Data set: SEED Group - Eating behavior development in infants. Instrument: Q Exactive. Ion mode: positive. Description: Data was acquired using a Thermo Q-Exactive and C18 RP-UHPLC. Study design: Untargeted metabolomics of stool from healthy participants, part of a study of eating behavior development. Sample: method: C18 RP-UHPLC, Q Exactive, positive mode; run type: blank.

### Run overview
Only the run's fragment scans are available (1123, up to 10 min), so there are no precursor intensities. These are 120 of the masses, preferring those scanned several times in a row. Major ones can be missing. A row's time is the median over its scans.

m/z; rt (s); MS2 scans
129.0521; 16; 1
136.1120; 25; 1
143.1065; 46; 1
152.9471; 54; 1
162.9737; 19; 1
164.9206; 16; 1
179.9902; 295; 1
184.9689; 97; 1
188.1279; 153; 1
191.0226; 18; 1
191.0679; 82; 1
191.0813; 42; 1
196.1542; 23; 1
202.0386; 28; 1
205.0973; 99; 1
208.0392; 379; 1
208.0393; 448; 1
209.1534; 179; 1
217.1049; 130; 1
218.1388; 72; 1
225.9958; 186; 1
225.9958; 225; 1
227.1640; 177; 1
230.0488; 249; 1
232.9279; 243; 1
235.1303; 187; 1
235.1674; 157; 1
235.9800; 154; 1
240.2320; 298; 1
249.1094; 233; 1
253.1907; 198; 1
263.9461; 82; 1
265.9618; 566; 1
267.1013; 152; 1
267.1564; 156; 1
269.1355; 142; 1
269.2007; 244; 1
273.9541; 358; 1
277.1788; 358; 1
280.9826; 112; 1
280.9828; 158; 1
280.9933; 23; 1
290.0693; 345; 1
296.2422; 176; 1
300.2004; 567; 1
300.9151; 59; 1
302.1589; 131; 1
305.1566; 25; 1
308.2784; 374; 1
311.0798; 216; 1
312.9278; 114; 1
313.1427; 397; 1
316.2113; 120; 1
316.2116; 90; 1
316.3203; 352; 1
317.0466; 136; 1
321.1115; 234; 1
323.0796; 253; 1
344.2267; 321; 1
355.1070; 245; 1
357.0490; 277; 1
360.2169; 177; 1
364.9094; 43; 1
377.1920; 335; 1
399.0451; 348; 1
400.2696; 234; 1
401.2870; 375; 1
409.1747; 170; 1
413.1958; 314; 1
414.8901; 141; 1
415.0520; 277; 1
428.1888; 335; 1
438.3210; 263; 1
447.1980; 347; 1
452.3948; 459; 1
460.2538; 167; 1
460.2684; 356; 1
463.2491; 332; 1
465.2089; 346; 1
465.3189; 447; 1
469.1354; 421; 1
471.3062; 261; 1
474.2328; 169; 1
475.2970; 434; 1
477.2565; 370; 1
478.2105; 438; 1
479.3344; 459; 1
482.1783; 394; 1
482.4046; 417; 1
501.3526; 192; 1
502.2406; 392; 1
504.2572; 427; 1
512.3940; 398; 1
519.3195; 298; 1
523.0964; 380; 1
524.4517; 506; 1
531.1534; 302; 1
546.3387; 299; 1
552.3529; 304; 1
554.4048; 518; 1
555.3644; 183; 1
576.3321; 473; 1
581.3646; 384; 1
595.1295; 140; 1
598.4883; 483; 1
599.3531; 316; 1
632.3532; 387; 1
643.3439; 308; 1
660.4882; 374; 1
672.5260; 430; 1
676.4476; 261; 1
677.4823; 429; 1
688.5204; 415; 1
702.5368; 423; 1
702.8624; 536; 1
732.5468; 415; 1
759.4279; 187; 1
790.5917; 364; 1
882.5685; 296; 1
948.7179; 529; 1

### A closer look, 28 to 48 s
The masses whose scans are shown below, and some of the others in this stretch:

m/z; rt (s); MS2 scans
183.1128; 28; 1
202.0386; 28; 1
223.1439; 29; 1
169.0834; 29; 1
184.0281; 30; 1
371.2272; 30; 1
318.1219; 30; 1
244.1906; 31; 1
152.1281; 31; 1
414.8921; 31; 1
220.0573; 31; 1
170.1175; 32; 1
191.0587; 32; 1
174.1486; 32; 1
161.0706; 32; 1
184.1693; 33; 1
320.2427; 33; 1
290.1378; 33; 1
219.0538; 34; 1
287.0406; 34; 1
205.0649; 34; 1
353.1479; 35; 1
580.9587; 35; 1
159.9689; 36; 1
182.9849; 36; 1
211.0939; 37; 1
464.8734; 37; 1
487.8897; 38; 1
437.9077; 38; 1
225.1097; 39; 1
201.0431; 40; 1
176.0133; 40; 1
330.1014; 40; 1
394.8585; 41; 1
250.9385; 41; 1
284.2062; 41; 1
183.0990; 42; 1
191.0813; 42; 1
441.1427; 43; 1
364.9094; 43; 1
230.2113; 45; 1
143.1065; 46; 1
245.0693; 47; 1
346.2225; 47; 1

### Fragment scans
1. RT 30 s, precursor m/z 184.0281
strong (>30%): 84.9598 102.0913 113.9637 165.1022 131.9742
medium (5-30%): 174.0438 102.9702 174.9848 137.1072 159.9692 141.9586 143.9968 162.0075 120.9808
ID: Reads as inorganic or metal-containing ion. This scan alone may not settle the call. (p = 0.78)

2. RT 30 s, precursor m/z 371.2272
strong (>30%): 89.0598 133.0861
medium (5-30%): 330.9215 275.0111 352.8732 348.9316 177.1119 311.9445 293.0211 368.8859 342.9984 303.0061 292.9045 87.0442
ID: Ion formula C16H35O9+; adduct and structure open. (p = 0.95).
Peak formulas, by exact mass:
- 87.0442 = C4H7O2+
- 89.0598 = C4H9O2+
- 133.0861 = C6H13O3+
- 177.1119 = C8H17O4+

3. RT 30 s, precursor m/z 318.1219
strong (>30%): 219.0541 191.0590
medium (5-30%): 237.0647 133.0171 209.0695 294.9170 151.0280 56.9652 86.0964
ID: Reads as metal adduct ion. (p = 0.51)

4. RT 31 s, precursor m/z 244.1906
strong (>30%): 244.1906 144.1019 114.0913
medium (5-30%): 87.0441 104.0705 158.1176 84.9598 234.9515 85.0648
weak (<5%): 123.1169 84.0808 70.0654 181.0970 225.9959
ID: Tentative formulas, best first: C13H26NO3+, score 0.59. The first would be C13H25NO3 as [M+H]+. Assuming C13H26NO3+: peaks explained: 158.1176 C8H16NO2+, 144.1019 C7H14NO2+, 123.1169 C9H15+, 114.0913 C6H12NO+, 104.0705 C4H10NO2+, 87.0441 C4H7O2+, 85.0648 C5H9O+, 84.0808 C5H10N+, 70.0654 C4H8N+. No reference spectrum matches.

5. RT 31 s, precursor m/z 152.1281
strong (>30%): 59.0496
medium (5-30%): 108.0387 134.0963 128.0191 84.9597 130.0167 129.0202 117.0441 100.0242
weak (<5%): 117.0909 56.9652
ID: C6H18NO3+; most likely C6H14O3 as [M+NH4]+. No structure assigned. (p = 0.93).
Peak formulas, by exact mass:
- 59.0496 = C3H7O+
- 117.0909 = C6H13O2+
Ranked candidates for C6H14O3 [M+NH4]+:
- poly(propylene glycol) macromolecule, CC(O)COC(C)CO: 0.12
- 1,1'-oxydi-2-propanol, CC(O)COCC(C)O: 0.07
- something else: 0.81

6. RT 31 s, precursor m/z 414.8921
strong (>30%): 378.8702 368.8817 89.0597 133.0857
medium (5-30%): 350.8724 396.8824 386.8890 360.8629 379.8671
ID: Reads as inorganic or metal-containing ion. (p = 0.80)

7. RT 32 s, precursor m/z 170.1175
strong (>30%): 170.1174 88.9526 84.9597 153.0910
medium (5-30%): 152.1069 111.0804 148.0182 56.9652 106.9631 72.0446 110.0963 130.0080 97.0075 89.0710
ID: Ion formula C9H16NO2+; adduct and structure open.

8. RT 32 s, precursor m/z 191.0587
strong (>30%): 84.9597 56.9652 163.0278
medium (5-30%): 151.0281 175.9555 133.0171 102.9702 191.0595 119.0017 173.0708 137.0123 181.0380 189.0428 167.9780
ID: Likely calcium adduct ion: CaC6H15O4+. (p = 0.70)

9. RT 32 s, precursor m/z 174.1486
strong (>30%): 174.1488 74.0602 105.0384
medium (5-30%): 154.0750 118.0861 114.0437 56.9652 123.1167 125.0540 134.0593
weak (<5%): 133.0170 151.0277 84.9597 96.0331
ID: Tentatively CC1(C)CC(O)CC(C)(C)N1O (C9H19NO2, [M+H]+).

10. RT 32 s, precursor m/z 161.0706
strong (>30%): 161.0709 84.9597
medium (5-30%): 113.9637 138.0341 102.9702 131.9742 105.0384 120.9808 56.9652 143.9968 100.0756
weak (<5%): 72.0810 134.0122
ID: No formula scored well. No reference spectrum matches.

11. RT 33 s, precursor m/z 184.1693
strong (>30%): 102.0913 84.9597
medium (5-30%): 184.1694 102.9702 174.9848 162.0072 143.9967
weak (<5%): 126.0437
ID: C11H22NO+; most likely C11H21NO as [M+H]+. No structure assigned. (p = 0.80).
Peak formulas, by exact mass:
- 102.0913 = C5H12NO+
- 184.1694 = C11H22NO+ precursor

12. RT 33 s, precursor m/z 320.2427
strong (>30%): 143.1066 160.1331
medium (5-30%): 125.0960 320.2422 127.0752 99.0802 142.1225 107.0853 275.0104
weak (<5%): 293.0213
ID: Tentative formulas, best first: C16H34NO5+, score 0.68. Assuming C16H34NO5+: fragments: 160.1331 C8H18NO2+, 143.1066 C8H15O2+, 127.0752 C7H11O2+, 125.0960 C8H13O+, 107.0853 C8H11+, 99.0802 C6H11O+. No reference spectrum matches.

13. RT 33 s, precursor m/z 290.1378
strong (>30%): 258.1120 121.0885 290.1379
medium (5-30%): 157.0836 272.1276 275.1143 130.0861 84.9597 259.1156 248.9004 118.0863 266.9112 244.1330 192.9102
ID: Mass differences fit H2O to 272.1276, CH4O to 258.1120. Tentative formulas, best first: C16H20NO4+, score 0.91. The first would be C16H19NO4 as [M+H]+. Assuming C16H20NO4+: assigned ions: 272.1276 C16H18NO3+, 258.1120 C15H16NO3+, 244.1330 C15H18NO2+, 130.0861 C6H12NO2+, 118.0863 C5H12NO2+. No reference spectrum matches.

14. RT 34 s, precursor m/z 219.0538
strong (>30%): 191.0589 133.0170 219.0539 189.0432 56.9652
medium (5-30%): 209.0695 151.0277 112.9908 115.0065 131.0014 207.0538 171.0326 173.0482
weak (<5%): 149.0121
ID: Likely calcium adduct ion: CaC7H15O5+. (p = 0.96)

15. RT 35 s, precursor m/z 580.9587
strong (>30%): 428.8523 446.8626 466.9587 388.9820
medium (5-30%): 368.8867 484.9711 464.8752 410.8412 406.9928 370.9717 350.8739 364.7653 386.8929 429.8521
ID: Reads as inorganic or metal-containing ion. (p = 0.80)

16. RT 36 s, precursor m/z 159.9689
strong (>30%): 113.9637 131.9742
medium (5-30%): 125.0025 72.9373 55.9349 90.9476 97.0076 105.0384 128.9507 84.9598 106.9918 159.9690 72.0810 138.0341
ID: Reads as inorganic or metal-containing ion. (p = 0.80)

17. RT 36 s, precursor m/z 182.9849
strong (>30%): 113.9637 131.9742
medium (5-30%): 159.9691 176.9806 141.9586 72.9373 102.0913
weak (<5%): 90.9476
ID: Reads as inorganic or metal-containing ion. (p = 0.80)

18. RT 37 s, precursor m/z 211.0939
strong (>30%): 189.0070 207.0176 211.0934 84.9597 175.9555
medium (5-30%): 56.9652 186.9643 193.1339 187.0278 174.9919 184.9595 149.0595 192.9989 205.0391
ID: Best ion formula, uncertain: C9H16NaO4+. This ion alone may not settle the call. Some main peaks are unassigned, so the spectrum may be mixed.

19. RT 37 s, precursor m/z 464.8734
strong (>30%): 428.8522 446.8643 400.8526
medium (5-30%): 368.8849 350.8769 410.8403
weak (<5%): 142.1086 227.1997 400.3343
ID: Reads as inorganic or metal-containing ion. (p = 0.80)

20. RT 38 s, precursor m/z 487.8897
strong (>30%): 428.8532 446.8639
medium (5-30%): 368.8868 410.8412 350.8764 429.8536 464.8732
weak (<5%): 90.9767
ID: Reads as inorganic or metal-containing ion. (p = 0.80)

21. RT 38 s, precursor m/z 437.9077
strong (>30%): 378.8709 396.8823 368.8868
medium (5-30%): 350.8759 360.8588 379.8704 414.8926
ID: Reads as inorganic or metal-containing ion. (p = 0.80)

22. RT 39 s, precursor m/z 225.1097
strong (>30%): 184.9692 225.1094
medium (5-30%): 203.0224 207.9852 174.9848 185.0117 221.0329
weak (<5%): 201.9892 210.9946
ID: Best ion formula, uncertain: C10H18NaO4+. This ion alone may not settle the call. Some main peaks are unassigned, so the spectrum may be mixed.

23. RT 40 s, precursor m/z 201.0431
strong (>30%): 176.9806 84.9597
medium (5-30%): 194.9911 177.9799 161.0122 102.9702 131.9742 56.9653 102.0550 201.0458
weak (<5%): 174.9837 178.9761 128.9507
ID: Likely calcium adduct ion: CaC7H13O4+. (p = 0.62)

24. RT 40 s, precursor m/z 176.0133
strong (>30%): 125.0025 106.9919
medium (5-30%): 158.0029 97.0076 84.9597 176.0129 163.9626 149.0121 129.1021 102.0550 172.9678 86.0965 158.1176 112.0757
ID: Likely calcium adduct ion: CaC6H6N3O+. (p = 0.83)

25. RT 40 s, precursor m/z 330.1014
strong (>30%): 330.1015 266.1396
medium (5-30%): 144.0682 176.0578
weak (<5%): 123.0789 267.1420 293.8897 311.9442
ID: No formula scored well. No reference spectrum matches.

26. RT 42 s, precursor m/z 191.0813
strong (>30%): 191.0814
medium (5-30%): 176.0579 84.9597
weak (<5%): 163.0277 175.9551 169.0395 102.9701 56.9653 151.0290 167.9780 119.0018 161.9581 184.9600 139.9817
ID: C10H11N2O2+; most likely C10H10N2O2 as [M+H]+. No structure assigned.

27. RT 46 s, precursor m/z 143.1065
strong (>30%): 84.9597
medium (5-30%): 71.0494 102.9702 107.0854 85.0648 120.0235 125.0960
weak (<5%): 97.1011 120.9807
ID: Ion formula C8H15O2+; adduct and structure open. Some main peaks are unassigned, so the spectrum may be mixed.

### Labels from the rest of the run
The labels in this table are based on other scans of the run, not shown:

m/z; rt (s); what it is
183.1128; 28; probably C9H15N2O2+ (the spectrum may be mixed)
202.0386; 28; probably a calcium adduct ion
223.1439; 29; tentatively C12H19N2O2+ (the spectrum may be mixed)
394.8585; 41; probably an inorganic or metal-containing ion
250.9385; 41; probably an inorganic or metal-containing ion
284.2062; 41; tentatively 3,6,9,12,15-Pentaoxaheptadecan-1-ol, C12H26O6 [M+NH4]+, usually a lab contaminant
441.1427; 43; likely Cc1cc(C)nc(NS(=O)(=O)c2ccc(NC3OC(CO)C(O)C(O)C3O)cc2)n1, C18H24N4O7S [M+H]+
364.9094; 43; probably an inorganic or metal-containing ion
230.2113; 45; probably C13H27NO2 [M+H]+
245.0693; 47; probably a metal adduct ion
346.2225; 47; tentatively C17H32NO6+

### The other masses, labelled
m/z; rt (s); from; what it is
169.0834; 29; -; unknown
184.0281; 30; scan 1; probably an inorganic or metal-containing ion
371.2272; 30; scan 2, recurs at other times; C16H35O9+ (perhaps background, or a peak's tail)
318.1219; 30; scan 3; probably a metal adduct ion
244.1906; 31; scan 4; unknown
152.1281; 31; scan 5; probably C6H14O3 [M+NH4]+
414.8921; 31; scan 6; probably an inorganic or metal-containing ion
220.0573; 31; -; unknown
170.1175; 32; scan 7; probably C9H16NO2+
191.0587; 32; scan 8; probably a calcium adduct ion
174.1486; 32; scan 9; tentatively CC1(C)CC(O)CC(C)(C)N1O, C9H19NO2 [M+H]+
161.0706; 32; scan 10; unknown
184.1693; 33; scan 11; probably C11H21NO [M+H]+
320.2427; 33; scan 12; unknown
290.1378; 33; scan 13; unknown
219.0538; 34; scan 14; probably a calcium adduct ion
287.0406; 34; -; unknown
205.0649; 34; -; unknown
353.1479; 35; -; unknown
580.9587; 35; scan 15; probably an inorganic or metal-containing ion
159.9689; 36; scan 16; probably an inorganic or metal-containing ion
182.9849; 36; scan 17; probably an inorganic or metal-containing ion
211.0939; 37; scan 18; tentatively C9H16NaO4+ (the spectrum may be mixed)
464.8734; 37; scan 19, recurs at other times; probably an inorganic or metal-containing ion (perhaps background, or a peak's tail)
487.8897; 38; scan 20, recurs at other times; probably an inorganic or metal-containing ion (perhaps background, or a peak's tail)
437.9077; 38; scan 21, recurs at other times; probably an inorganic or metal-containing ion (perhaps background, or a peak's tail)
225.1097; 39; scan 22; tentatively C10H18NaO4+ (the spectrum may be mixed)
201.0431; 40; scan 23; probably a calcium adduct ion
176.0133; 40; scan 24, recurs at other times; probably a calcium adduct ion (perhaps background, or a peak's tail)
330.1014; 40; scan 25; unknown
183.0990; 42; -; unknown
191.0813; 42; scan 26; probably C10H10N2O2 [M+H]+
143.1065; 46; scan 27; probably C8H15O2+ (the spectrum may be mixed)